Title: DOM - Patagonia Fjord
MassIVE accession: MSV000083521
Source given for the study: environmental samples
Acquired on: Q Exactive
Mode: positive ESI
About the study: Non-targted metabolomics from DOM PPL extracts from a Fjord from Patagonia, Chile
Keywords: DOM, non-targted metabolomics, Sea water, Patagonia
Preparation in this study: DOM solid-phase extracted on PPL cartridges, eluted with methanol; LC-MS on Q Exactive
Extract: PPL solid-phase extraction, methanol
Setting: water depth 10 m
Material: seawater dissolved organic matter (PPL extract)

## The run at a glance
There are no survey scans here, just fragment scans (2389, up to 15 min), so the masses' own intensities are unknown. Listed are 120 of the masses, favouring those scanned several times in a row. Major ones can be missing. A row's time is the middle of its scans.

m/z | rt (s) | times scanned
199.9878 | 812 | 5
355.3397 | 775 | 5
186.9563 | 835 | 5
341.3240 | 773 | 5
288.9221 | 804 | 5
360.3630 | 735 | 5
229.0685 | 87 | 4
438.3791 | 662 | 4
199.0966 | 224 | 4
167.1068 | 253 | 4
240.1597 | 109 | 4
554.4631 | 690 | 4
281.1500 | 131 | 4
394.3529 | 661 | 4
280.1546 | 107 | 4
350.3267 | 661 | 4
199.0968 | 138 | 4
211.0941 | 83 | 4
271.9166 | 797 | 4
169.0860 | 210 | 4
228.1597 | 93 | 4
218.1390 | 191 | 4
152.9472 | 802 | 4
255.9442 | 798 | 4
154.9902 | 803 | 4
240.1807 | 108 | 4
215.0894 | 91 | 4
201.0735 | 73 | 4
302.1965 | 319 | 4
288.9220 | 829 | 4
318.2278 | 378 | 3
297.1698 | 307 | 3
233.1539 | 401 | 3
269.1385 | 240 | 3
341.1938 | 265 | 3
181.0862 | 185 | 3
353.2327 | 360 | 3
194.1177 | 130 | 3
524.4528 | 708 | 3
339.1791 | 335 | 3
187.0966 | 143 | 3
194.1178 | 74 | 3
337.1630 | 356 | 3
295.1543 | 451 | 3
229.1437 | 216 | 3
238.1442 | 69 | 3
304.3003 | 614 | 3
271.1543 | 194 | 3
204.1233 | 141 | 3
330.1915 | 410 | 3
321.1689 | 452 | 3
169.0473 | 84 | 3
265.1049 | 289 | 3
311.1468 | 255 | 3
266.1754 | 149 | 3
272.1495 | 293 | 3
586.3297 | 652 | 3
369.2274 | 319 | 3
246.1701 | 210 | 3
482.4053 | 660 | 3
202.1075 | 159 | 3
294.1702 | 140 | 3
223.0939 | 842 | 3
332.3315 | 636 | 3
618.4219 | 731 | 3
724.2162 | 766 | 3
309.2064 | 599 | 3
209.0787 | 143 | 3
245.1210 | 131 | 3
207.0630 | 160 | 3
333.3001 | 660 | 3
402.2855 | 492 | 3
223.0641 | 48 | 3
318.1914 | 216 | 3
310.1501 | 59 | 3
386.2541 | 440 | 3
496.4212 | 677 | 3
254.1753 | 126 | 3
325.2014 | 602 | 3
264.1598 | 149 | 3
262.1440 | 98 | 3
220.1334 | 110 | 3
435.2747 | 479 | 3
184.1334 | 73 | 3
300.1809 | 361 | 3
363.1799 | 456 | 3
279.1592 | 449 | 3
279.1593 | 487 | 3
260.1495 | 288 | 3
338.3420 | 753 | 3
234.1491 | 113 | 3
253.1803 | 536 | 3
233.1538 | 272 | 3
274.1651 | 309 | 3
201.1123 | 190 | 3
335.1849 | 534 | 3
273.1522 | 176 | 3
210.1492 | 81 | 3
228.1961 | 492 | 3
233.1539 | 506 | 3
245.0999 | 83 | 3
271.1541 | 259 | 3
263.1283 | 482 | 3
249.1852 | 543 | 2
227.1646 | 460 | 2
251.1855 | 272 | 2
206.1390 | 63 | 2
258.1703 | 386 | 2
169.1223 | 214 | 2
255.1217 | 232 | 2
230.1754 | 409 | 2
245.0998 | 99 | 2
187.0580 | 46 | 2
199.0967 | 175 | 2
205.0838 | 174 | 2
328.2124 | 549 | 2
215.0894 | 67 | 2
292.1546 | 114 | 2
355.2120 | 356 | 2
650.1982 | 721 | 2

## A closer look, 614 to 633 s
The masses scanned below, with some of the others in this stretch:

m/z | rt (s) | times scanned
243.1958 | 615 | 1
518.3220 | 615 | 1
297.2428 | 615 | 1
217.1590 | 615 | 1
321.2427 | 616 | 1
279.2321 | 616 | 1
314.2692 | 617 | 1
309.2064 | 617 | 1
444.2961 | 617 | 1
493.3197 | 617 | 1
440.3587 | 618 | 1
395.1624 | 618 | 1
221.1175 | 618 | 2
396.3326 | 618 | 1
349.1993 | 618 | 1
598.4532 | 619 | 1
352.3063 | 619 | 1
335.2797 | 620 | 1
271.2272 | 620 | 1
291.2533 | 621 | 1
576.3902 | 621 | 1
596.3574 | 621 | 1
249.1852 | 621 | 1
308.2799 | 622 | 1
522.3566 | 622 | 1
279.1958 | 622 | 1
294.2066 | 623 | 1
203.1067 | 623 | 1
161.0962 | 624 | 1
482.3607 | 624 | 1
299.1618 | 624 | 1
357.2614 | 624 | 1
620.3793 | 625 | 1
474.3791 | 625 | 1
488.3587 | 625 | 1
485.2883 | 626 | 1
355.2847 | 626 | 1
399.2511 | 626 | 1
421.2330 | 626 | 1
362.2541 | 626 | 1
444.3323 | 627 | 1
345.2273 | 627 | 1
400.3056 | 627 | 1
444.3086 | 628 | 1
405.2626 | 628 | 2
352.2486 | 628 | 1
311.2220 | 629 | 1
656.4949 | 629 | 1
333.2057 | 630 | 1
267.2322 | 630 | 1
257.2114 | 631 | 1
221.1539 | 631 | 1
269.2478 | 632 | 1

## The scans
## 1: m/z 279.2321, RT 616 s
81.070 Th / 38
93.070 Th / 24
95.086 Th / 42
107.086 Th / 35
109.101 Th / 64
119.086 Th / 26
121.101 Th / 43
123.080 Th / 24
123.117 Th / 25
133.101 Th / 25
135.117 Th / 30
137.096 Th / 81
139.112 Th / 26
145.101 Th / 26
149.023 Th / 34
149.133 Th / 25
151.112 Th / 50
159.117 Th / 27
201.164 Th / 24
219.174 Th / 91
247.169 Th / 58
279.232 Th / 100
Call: Ion formula C18H31O2+; adduct and structure open.
Annotated peaks:
  81.070 = C6H9+ (loss of C12H22O2)
  93.070 = C7H9+ (loss of C11H22O2)
  95.086 = C7H11+ (loss of C11H20O2)
  107.086 = C8H11+ (loss of C10H20O2)
  109.101 = C8H13+ (loss of C10H18O2)
  119.086 = C9H11+ (loss of C9H20O2)
  123.117 = C9H15+ (loss of C9H16O2)
  135.117 = C10H15+ (loss of C8H16O2)
  137.096 = C9H13O+ (loss of C9H18O)
  139.112 = C9H15O+ (loss of C9H16O)
  145.101 = C11H13+
  149.133 = C11H17+ (loss of C7H14O2)
  151.112 = C10H15O+ (loss of C8H16O)
  201.164 = C15H21+
  219.174 = C15H23O+ (loss of C3H8O)
  279.232 = C18H31O2+ (precursor)

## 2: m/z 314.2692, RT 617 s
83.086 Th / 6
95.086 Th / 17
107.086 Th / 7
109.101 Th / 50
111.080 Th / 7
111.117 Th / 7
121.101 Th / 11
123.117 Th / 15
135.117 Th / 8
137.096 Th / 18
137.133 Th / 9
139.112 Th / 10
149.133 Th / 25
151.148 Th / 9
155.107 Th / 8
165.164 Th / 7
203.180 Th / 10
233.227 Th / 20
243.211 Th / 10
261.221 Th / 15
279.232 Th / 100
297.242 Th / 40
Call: Ion formula C18H36NO3+; adduct and structure open.
Annotated peaks:
  83.086 = C6H11+
  95.086 = C7H11+
  107.086 = C8H11+
  109.101 = C8H13+
  111.080 = C7H11O+
  111.117 = C8H15+
  123.117 = C9H15+ (loss of C9H21NO3)
  135.117 = C10H15+
  137.096 = C9H13O+
  137.133 = C10H17+ (loss of C8H19NO3)
  139.112 = C9H15O+ (loss of C9H21NO2)
  149.133 = C11H17+
  151.148 = C11H19+ (loss of C7H17NO3)
  155.107 = C9H15O2+ (loss of C9H21NO)
  165.164 = C12H21+ (loss of C6H15NO3)
  203.180 = C15H23+
  233.227 = C17H29+
  243.211 = C18H27+
  261.221 = C18H29O+ (loss of 2 H2O + NH3)
  279.232 = C18H31O2+ (loss of H2O + NH3)
  297.242 = C18H33O3+ (loss of NH3)

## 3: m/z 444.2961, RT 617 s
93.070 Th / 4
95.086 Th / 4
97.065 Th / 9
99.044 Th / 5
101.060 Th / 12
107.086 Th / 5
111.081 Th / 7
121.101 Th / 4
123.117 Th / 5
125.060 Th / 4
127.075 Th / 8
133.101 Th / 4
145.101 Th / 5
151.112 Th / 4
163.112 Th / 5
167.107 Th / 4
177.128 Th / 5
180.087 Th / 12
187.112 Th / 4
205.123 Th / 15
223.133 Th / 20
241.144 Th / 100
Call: Likely formula C23H38O7 ([M+NH4]+, ion C23H42NO7+).
Annotated peaks:
  93.070 = C7H9+
  97.065 = C6H9O+
  99.044 = C5H7O2+
  101.060 = C5H9O2+
  107.086 = C8H11+
  111.081 = C7H11O+
  123.117 = C9H15+
  127.075 = C7H11O2+
  145.101 = C11H13+
  151.112 = C10H15O+
  163.112 = C11H15O+
  177.128 = C12H17O+
  180.087 = C6H14NO5+
  187.112 = C13H15O+
  205.123 = C13H17O2+
  223.133 = C13H19O3+
  241.144 = C13H21O4+

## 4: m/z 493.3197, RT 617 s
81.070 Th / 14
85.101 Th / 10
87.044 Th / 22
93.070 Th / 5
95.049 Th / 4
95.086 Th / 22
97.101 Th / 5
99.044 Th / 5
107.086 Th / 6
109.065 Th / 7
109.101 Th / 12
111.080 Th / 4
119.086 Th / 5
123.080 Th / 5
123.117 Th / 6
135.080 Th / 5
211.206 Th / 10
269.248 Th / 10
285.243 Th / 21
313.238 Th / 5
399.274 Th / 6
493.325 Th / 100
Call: Candidate ion formulas, none certain: C25H49O7S+, score 0.83. Top candidate: [M+H]+ of C25H48O7S. If C25H49O7S+: fragment formulas: 399.274 C22H39O6+, 313.238 C18H33O4+, 285.243 C17H33O3+, 269.248 C17H33O2+, 211.206 C14H27O+, 123.117 C9H15+, 119.086 C9H11+, 111.080 C7H11O+, 109.101 C8H13+, 109.065 C7H9O+, 107.086 C8H11+, 99.044 C5H7O2+, 97.101 C7H13+, 95.086 C7H11+, 95.049 C6H7O+, 93.070 C7H9+, 87.044 C4H7O2+, 85.101 C6H13+, 81.070 C6H9+.

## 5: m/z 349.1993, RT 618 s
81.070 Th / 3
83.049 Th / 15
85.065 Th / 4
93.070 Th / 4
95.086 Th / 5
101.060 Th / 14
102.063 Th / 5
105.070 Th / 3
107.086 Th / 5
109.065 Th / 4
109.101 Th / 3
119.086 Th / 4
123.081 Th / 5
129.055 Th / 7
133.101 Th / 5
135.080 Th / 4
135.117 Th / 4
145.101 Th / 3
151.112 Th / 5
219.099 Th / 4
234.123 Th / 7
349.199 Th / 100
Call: Tentative composition C18H30NaO5+. Another ion of the same compound would help confirm this.
Annotated peaks:
  81.070 = C6H9+
  83.049 = C5H7O+
  85.065 = C5H9O+
  93.070 = C7H9+
  95.086 = C7H11+
  101.060 = C5H9O2+
  105.070 = C8H9+
  107.086 = C8H11+
  109.065 = C7H9O+
  109.101 = C8H13+
  119.086 = C9H11+
  129.055 = C6H9O3+
  135.117 = C10H15+
  145.101 = C11H13+
  151.112 = C10H15O+ (loss of C8H15NaO4)
  219.099 = C11H16NaO3+ (loss of C7H14O2)
  349.199 = C18H30NaO5+ (precursor)

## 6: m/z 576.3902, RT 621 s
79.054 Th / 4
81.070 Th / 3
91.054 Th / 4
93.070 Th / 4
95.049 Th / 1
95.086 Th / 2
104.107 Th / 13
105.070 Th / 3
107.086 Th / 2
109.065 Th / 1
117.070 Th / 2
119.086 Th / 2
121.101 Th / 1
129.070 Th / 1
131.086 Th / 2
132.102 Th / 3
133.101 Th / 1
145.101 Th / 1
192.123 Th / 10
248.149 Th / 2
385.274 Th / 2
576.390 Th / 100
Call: Ion formula C33H54NO7+; adduct and structure open.
Annotated peaks:
  79.054 = C6H7+
  81.070 = C6H9+
  91.054 = C7H7+
  93.070 = C7H9+
  95.049 = C6H7O+
  95.086 = C7H11+
  104.107 = C5H14NO+
  105.070 = C8H9+
  107.086 = C8H11+
  109.065 = C7H9O+
  117.070 = C9H9+
  119.086 = C9H11+
  129.070 = C10H9+
  131.086 = C10H11+
  132.102 = C6H14NO2+
  145.101 = C11H13+
  192.123 = C8H18NO4+
  248.149 = C11H22NO5+
  385.274 = C25H37O3+ (loss of C8H17NO4)
  576.390 = C33H54NO7+ (precursor)

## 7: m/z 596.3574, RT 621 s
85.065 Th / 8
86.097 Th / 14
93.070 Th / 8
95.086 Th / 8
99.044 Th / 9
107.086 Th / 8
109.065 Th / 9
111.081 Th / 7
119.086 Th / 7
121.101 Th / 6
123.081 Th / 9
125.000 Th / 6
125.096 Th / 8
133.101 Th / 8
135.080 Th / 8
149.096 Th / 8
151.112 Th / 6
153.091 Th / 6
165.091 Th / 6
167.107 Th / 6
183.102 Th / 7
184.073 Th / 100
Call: By mass alone: 165.091 C10H13O2+, 153.091 C9H13O2+, 151.112 C10H15O+, 119.086 C9H11+, 111.081 C7H11O+, 109.065 C7H9O+, 107.086 C8H11+, 99.044 C5H7O2+, 95.086 C7H11+, 93.070 C7H9+, 86.097 C5H12N+, 85.065 C5H9O+. Candidate ion formulas, none certain: C28H55NO10P+, score 0.19; C35H50NO7+, score 0.11.

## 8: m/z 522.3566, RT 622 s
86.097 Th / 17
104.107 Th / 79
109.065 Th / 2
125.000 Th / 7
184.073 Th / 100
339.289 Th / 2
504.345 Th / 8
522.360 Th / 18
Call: LPC 18:1, C26H52NO7P, [M+H]+; lysophosphatidylcholine by its class-specific fragments. The chain is known only by its carbons and double bonds.
Annotated peaks:
  86.097 = C5H12N+
  104.107 = C5H14NO+
  125.000 = C2H6O4P+
  184.073 = C5H15NO4P+
  504.345 = C26H51NO6P+ (loss of H2O)
  522.360 = C26H53NO7P+ (precursor)

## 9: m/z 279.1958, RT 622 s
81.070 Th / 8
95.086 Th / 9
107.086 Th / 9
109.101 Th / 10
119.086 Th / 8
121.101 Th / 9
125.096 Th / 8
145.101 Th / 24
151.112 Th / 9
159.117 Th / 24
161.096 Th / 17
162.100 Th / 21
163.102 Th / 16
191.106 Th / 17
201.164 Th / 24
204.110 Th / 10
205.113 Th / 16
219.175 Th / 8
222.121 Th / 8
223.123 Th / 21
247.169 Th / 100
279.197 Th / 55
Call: Ion formula C17H27O3+; adduct and structure open.
Annotated peaks:
  81.070 = C6H9+ (loss of C11H18O3)
  95.086 = C7H11+ (loss of C10H16O3)
  107.086 = C8H11+ (loss of C9H16O3)
  109.101 = C8H13+ (loss of C9H14O3)
  119.086 = C9H11+ (loss of C8H16O3)
  145.101 = C11H13+ (loss of C6H14O3)
  151.112 = C10H15O+ (loss of C7H12O2)
  159.117 = C12H15+ (loss of C5H12O3)
  161.096 = C11H13O+ (loss of C6H14O2)
  191.106 = C12H15O2+ (loss of C5H12O)
  201.164 = C15H21+ (loss of C2H6O3)
  219.175 = C15H23O+ (loss of C2H4O2)
  247.169 = C16H23O2+ (loss of CH4O)
  279.197 = C17H27O3+ (precursor)

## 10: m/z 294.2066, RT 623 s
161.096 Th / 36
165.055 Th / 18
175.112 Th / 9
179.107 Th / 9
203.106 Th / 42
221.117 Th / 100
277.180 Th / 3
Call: Ion formula C17H28NO3+; adduct and structure open. Class: Benzene and substituted derivatives.
Annotated peaks:
  161.096 = C11H13O+ (loss of C6H15NO2)
  165.055 = C9H9O3+ (loss of C8H19N)
  175.112 = C12H15O+ (loss of C5H13NO2)
  179.107 = C11H15O2+ (loss of C6H13NO)
  221.117 = C13H17O3+ (loss of C4H11N)

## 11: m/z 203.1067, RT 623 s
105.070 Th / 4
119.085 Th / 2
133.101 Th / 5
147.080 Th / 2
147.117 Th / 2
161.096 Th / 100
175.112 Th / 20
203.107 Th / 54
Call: Ion formula C13H15O2+; adduct and structure open.
Annotated peaks:
  105.070 = C8H9+ (loss of C5H6O2)
  161.096 = C11H13O+ (loss of C2H2O)
  175.112 = C12H15O+ (loss of CO)
  203.107 = C13H15O2+ (precursor)

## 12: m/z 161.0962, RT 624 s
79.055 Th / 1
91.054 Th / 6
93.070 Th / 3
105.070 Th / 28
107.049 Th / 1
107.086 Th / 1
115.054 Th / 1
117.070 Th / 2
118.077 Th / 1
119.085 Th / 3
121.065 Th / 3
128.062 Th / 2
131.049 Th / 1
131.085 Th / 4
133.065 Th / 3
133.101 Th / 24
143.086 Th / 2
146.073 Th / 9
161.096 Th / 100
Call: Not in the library, but it fragments like 4-Phenyl-3-buten-2-one (CC(=O)C=Cc1ccccc1) offset by +14.0157 = +CH2. (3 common, 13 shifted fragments) So [M+H]+ of C11H12O. Reads as one more CH2 (methylated form or homolog). Treat the relationship as a lead only.
Annotated peaks:
  79.055 = C6H7+ (loss of C5H6O)
  91.054 = C7H7+ (loss of C4H6O)
  93.070 = C7H9+ (loss of C4H4O)
  105.070 = C8H9+ (loss of C3H4O)
  107.049 = C7H7O+ (loss of C4H6)
  107.086 = C8H11+ (loss of C3H2O)
  115.054 = C9H7+ (loss of C2H6O)
  117.070 = C9H9+ (loss of C2H4O)
  119.085 = C9H11+ (loss of C2H2O)
  121.065 = C8H9O+ (loss of C3H4)
  131.049 = C9H7O+ (loss of C2H6)
  131.085 = C10H11+ (loss of CH2O)
  143.086 = C11H11+ (loss of H2O)
  146.073 = C10H10O+•
  161.096 = C11H13O+ (precursor)

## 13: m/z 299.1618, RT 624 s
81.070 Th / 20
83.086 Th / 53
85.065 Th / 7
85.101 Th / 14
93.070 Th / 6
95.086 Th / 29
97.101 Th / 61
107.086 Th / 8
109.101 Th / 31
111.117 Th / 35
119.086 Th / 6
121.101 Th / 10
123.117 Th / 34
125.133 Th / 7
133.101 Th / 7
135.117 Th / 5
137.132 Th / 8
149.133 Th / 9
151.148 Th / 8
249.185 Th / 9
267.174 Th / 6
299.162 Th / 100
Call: Likely formula C17H24O3 ([M+Na]+, ion C17H24NaO3+).
Annotated peaks:
  81.070 = C6H9+
  83.086 = C6H11+
  85.065 = C5H9O+
  85.101 = C6H13+
  93.070 = C7H9+
  95.086 = C7H11+
  97.101 = C7H13+
  107.086 = C8H11+ (loss of C9H13NaO3)
  109.101 = C8H13+ (loss of C9H11NaO3)
  111.117 = C8H15+ (loss of C9H9NaO3)
  119.086 = C9H11+ (loss of C8H13NaO3)
  123.117 = C9H15+ (loss of C8H9NaO3)
  125.133 = C9H17+ (loss of C8H7NaO3)
  135.117 = C10H15+ (loss of C7H9NaO3)
  137.132 = C10H17+ (loss of C7H7NaO3)
  149.133 = C11H17+ (loss of C6H7NaO3)
  151.148 = C11H19+ (loss of C6H5NaO3)
  299.162 = C17H24NaO3+ (precursor)

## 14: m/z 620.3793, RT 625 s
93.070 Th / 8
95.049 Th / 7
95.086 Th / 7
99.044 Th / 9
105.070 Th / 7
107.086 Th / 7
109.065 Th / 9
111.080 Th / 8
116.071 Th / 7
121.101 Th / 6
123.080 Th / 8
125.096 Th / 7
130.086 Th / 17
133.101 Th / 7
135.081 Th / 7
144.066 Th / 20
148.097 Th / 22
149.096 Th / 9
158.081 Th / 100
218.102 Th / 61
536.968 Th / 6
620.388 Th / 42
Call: Candidate ion formulas, none certain: C34H54NO9+, score 0.67. If C34H54NO9+: peaks explained: 218.102 C9H16NO5+, 158.081 C7H12NO3+, 111.080 C7H11O+, 109.065 C7H9O+, 107.086 C8H11+, 105.070 C8H9+, 99.044 C5H7O2+, 95.086 C7H11+, 95.049 C6H7O+, 93.070 C7H9+.

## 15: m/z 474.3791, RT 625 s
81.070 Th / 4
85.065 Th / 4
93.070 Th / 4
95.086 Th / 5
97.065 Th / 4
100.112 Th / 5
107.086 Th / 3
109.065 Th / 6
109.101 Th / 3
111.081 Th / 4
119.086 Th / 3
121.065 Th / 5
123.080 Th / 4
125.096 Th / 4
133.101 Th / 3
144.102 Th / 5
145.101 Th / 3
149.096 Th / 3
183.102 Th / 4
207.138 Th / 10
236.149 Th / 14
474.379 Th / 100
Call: Level 3: LDGTS 16:0 | C26H51NO6 | [M+H]+.
Annotated peaks:
  81.070 = C6H9+
  85.065 = C5H9O+
  93.070 = C7H9+
  95.086 = C7H11+
  97.065 = C6H9O+
  100.112 = C6H14N+
  107.086 = C8H11+
  109.065 = C7H9O+
  109.101 = C8H13+
  111.081 = C7H11O+
  119.086 = C9H11+
  121.065 = C8H9O+
  144.102 = C7H14NO2+
  145.101 = C11H13+
  183.102 = C10H15O3+
  207.138 = C13H19O2+
  236.149 = C10H22NO5+
  474.379 = C26H52NO6+ (precursor)

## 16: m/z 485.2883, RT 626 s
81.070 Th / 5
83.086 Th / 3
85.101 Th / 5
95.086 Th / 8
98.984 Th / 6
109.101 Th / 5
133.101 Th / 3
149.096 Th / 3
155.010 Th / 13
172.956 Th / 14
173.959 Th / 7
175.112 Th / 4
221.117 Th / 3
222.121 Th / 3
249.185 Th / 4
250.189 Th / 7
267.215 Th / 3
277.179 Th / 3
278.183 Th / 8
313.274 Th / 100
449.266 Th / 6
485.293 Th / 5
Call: A weak lead: LPG 16:0, C22H45O9P, [M+H]+.
Annotated peaks:
  81.070 = C6H9+
  85.101 = C6H13+
  95.086 = C7H11+
  98.984 = H4O4P+
  109.101 = C8H13+
  155.010 = C3H8O5P+
  313.274 = C19H37O3+ (loss of C3H9O6P)
  449.266 = C22H42O7P+ (loss of 2 H2O)
  485.293 = C22H46O9P+ (precursor)

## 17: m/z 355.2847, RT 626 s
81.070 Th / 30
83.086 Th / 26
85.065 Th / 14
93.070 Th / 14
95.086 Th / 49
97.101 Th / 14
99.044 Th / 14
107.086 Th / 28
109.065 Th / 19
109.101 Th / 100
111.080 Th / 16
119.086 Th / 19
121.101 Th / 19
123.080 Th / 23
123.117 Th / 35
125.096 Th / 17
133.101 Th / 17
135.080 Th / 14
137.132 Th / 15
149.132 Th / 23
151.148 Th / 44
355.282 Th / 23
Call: Likely formula C21H38O4 ([M+H]+, ion C21H39O4+).
Annotated peaks:
  81.070 = C6H9+
  83.086 = C6H11+
  85.065 = C5H9O+
  93.070 = C7H9+
  95.086 = C7H11+
  97.101 = C7H13+
  99.044 = C5H7O2+
  107.086 = C8H11+
  109.065 = C7H9O+
  109.101 = C8H13+
  111.080 = C7H11O+
  119.086 = C9H11+
  123.117 = C9H15+
  137.132 = C10H17+
  149.132 = C11H17+
  151.148 = C11H19+
  355.282 = C21H39O4+ (precursor)

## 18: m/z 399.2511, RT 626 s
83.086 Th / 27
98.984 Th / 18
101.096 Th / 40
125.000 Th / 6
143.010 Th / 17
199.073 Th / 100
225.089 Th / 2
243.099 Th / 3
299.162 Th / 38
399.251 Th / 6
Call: Level 2: Tri(butoxyethyl)phosphate | C18H39O7P | [M+H]+ | C(COP(=O)(OCCOCCCC)OCCOCCCC)OCCCC. (Organic acids and derivatives > Organic phosphoric acids and derivatives).
Annotated peaks:
  83.086 = C6H11+
  98.984 = H4O4P+
  101.096 = C6H13O+ from *CCOCCCC
  125.000 = C2H6O4P+
  143.010 = C2H8O5P+
  199.073 = C6H16O5P+
  225.089 = C8H18O5P+ (loss of C10H22O2)
  243.099 = C8H20O6P+ (loss of C10H20O)
  299.162 = C12H28O6P+ from *OP(=O)(OCCOCCCC)OCCOCCCC
  399.251 = C18H40O7P+ (precursor)

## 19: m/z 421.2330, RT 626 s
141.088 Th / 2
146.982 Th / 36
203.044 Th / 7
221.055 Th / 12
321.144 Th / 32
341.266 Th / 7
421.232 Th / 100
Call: Elutes with scan 18, and the two masses fit one molecule, C18H39O7P, as [M+H]+ there and [M+Na]+ here. The ion is then C18H39NaO7P+.
Annotated peaks:
  141.088 = C6H14NaO2+
  146.982 = C2H5NaO4P+
  203.044 = C6H13NaO4P+
  221.055 = C6H15NaO5P+
  321.144 = C12H27NaO6P+ (loss of C6H12O)
  341.266 = C18H38NaO4+ (loss of HPO3)
  421.232 = C18H39NaO7P+ (precursor)
Candidates for C18H39O7P [M+Na]+, with the chance of each:
  Tri(butoxyethyl)phosphate, CCCCOCCOP(=O)(OCCOCCCC)OCCOCCCC: 0.17
  other: 0.83

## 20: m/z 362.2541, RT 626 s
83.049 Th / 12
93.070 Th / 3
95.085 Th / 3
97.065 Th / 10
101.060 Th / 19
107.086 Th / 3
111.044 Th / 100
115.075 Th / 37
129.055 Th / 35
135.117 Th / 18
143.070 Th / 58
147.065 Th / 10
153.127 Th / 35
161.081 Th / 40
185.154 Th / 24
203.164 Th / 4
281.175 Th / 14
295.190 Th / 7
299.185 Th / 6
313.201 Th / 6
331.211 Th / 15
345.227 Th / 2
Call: Ion formula C18H36NO6+; adduct and structure open. Class: Fatty Acyls.
Annotated peaks:
  83.049 = C5H7O+
  97.065 = C6H9O+
  101.060 = C5H9O2+
  111.044 = C6H7O2+
  115.075 = C6H11O2+
  129.055 = C6H9O3+
  135.117 = C10H15+
  143.070 = C7H11O3+
  147.065 = C6H11O4+
  153.127 = C10H17O+
  161.081 = C7H13O4+
  185.154 = C11H21O2+ (loss of C7H15NO4)
  203.164 = C11H23O3+ (loss of C7H13NO3)
  281.175 = C16H25O4+
  295.190 = C17H27O4+
  299.185 = C16H27O5+
  313.201 = C17H29O5+
  331.211 = C17H31O6+ (loss of CH5N)

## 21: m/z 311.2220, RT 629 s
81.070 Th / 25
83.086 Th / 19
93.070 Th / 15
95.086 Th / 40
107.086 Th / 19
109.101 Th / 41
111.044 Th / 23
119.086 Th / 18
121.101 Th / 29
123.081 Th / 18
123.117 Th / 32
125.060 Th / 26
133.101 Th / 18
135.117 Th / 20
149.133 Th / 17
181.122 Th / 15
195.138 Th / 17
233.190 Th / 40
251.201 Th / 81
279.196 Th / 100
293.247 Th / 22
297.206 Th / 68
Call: Likely formula C18H30O4 ([M+H]+, ion C18H31O4+).
Annotated peaks:
  81.070 = C6H9+
  83.086 = C6H11+
  93.070 = C7H9+
  95.086 = C7H11+
  107.086 = C8H11+
  109.101 = C8H13+
  111.044 = C6H7O2+
  119.086 = C9H11+ (loss of C9H20O4)
  123.117 = C9H15+ (loss of C9H16O4)
  125.060 = C7H9O2+ (loss of C11H22O2)
  135.117 = C10H15+ (loss of C8H16O4)
  149.133 = C11H17+ (loss of C7H14O4)
  181.122 = C11H17O2+ (loss of C7H14O2)
  195.138 = C12H19O2+ (loss of C6H12O2)
  233.190 = C16H25O+ (loss of C2H6O3)
  251.201 = C16H27O2+ (loss of C2H4O2)
  279.196 = C17H27O3+ (loss of CH4O)
  297.206 = C17H29O4+ (loss of CH2)

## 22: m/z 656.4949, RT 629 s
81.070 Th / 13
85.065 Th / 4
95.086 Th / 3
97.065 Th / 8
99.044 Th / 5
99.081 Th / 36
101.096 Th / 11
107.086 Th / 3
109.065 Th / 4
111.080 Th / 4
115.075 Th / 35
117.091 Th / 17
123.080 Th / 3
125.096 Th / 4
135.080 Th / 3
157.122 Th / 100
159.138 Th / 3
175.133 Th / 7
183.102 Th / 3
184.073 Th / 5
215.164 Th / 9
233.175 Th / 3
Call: Likely formula C33H66O11 ([M+NH4]+, ion C33H70NO11+). Class: Organooxygen compounds.
Annotated peaks:
  81.070 = C6H9+
  97.065 = C6H9O+
  99.044 = C5H7O2+
  99.081 = C6H11O+
  101.096 = C6H13O+
  109.065 = C7H9O+
  115.075 = C6H11O2+
  117.091 = C6H13O2+
  157.122 = C9H17O2+
  175.133 = C9H19O3+
  215.164 = C12H23O3+
Candidates for C33H66O11 [M+NH4]+, with the chance of each:
  C=CCOCC(C)OCC(C)OCC(C)OCC(C)OCC(C)OCC(C)OCC(C)OCC(C)OCC(C)OCC(C)O (in silico): 0.15
  C=CCOC(C)COC(C)COC(C)COC(C)COC(C)COC(C)COC(C)COC(C)COC(C)COC(C)CO (in silico): 0.05
  other: 0.80

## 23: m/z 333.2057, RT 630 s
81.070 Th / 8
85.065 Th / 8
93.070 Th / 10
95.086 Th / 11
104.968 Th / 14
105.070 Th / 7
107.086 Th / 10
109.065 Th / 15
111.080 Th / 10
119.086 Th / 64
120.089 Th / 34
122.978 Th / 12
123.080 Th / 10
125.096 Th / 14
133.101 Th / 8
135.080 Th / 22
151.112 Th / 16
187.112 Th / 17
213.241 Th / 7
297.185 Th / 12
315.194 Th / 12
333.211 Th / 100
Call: Precursor loses H2O to 315.194, 2 H2O to 297.185. By mass alone: 151.112 C10H15O+, 119.086 C9H11+, 111.080 C7H11O+, 109.065 C7H9O+, 107.086 C8H11+, 105.070 C8H9+, 95.086 C7H11+, 93.070 C7H9+, 85.065 C5H9O+, 81.070 C6H9+.

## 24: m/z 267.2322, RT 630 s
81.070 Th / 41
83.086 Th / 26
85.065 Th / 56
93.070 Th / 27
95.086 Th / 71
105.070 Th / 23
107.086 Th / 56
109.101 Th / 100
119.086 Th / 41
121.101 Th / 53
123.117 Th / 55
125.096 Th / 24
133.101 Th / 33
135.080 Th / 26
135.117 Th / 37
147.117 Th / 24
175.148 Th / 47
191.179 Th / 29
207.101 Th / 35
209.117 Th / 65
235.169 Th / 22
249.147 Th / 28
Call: Likely formula C17H30O2 ([M+H]+, ion C17H31O2+).
Annotated peaks:
  81.070 = C6H9+ (loss of C11H22O2)
  83.086 = C6H11+ (loss of C11H20O2)
  85.065 = C5H9O+ (loss of C12H22O)
  93.070 = C7H9+ (loss of C10H22O2)
  95.086 = C7H11+ (loss of C10H20O2)
  105.070 = C8H9+
  107.086 = C8H11+ (loss of C9H20O2)
  109.101 = C8H13+ (loss of C9H18O2)
  119.086 = C9H11+
  123.117 = C9H15+ (loss of C8H16O2)
  135.117 = C10H15+ (loss of C7H16O2)
  191.179 = C14H23+ (loss of C3H8O2)

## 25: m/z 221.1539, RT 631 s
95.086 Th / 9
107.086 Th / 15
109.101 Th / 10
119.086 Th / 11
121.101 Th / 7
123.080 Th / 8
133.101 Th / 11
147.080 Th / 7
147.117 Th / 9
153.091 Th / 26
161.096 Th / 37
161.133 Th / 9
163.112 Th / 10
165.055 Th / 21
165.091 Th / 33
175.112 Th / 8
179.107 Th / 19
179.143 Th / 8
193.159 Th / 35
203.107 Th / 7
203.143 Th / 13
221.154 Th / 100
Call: Ion formula C14H21O2+; adduct and structure open.
Annotated peaks:
  95.086 = C7H11+ (loss of C7H10O2)
  107.086 = C8H11+ (loss of C6H10O2)
  109.101 = C8H13+ (loss of C6H8O2)
  119.086 = C9H11+ (loss of C5H10O2)
  147.080 = C10H11O+ (loss of C4H10O)
  147.117 = C11H15+ (loss of C3H6O2)
  153.091 = C9H13O2+ (loss of C5H8)
  161.096 = C11H13O+ (loss of C3H8O)
  161.133 = C12H17+ (loss of C2H4O2)
  163.112 = C11H15O+ (loss of C3H6O)
  165.091 = C10H13O2+ (loss of C4H8)
  175.112 = C12H15O+ (loss of C2H6O)
  179.107 = C11H15O2+ (loss of C3H6)
  179.143 = C12H19O+ (loss of C2H2O)
  193.159 = C13H21O+ (loss of CO)
  203.143 = C14H19O+ (loss of H2O)
  221.154 = C14H21O2+ (precursor)

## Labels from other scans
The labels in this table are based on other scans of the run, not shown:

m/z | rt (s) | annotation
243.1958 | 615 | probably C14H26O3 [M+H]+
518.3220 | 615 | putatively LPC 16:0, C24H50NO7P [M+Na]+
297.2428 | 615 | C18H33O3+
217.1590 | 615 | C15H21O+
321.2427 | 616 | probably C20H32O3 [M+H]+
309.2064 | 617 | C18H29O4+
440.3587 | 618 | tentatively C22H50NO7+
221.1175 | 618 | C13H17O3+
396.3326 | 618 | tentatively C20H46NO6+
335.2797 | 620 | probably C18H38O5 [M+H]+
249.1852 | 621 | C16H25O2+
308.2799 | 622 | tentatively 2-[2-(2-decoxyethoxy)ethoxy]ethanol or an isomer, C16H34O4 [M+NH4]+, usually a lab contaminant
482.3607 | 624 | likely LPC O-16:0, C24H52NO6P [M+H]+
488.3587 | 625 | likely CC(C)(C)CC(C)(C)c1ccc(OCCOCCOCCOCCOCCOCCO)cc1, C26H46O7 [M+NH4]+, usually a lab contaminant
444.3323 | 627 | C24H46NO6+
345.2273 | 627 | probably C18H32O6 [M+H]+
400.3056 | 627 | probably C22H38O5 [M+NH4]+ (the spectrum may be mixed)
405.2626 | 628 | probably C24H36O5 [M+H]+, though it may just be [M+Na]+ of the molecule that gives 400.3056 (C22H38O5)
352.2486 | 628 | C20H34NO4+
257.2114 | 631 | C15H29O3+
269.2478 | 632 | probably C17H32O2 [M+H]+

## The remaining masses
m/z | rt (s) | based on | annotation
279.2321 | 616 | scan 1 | C18H31O2+
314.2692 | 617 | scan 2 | C18H36NO3+
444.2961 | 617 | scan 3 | probably C23H38O7 [M+NH4]+
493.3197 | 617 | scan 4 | unassigned
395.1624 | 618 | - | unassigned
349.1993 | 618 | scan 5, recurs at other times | tentatively C18H30NaO5+ (perhaps background, or a peak's tail)
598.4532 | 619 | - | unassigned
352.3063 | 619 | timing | probably [M+NH4]+ of the molecule that gives 335.2797 (C18H38O5)
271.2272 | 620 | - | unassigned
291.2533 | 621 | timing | probably [M+H]+ of the molecule that gives 308.2799 (tentatively 2-[2-(2-decoxyethoxy)ethoxy]ethanol or an isomer), usually a lab contaminant
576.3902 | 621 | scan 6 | C33H54NO7+
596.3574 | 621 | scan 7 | unassigned
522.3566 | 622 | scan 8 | LPC 18:1, C26H52NO7P [M+H]+
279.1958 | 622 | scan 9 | C17H27O3+
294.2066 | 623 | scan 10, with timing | probably [M+NH4]+ of the molecule that gives 299.1618 (C17H24O3)
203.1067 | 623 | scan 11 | C13H15O2+
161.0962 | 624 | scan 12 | probably C11H12O [M+H]+
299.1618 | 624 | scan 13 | probably C17H24O3 [M+Na]+
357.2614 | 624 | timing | probably [M+Na]+ of the molecule that gives 335.2797 (C18H38O5)
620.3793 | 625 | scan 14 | unassigned
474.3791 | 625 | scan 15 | LDGTS 16:0, C26H51NO6 [M+H]+
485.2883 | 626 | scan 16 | tentatively LPG 16:0, C22H45O9P [M+H]+
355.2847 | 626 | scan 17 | probably C21H38O4 [M+H]+
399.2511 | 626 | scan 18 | putatively Tri(butoxyethyl)phosphate, C18H39O7P [M+H]+, usually a lab contaminant
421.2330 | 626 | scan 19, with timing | probably [M+Na]+ of the molecule that gives 399.2511 (putatively Tri(butoxyethyl)phosphate), usually a lab contaminant
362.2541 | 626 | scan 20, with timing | probably [M+NH4]+ of the molecule that gives 345.2273 (C18H32O6)
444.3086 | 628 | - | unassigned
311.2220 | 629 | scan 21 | probably C18H30O4 [M+H]+
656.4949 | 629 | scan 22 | probably C33H66O11 [M+NH4]+
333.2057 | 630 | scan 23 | unassigned
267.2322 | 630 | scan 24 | probably C17H30O2 [M+H]+
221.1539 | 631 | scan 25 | C14H21O2+

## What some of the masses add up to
- At 620 s, 3 masses probably come from one molecule, C18H38O5: 335.2797 [M+H]+, 357.2614 [M+Na]+ and 352.3063 [M+NH4]+.
- At 622 s, 2 masses probably come from one molecule, tentatively 2-[2-(2-decoxyethoxy)ethoxy]ethanol or an isomer (C16H34O4), usually a lab contaminant: 308.2799 [M+NH4]+ and 291.2533 [M+H]+.
- At 624 s, 2 masses probably come from one molecule, C17H24O3: 299.1618 [M+Na]+ and 294.2066 [M+NH4]+.
- At 626 s, 2 masses probably come from one molecule, putatively Tri(butoxyethyl)phosphate (C18H39O7P), usually a lab contaminant: 399.2511 [M+H]+ and 421.2330 [M+Na]+.
- At 627 s, 2 masses probably come from one molecule, C18H32O6: 345.2273 [M+H]+ and 362.2541 [M+NH4]+.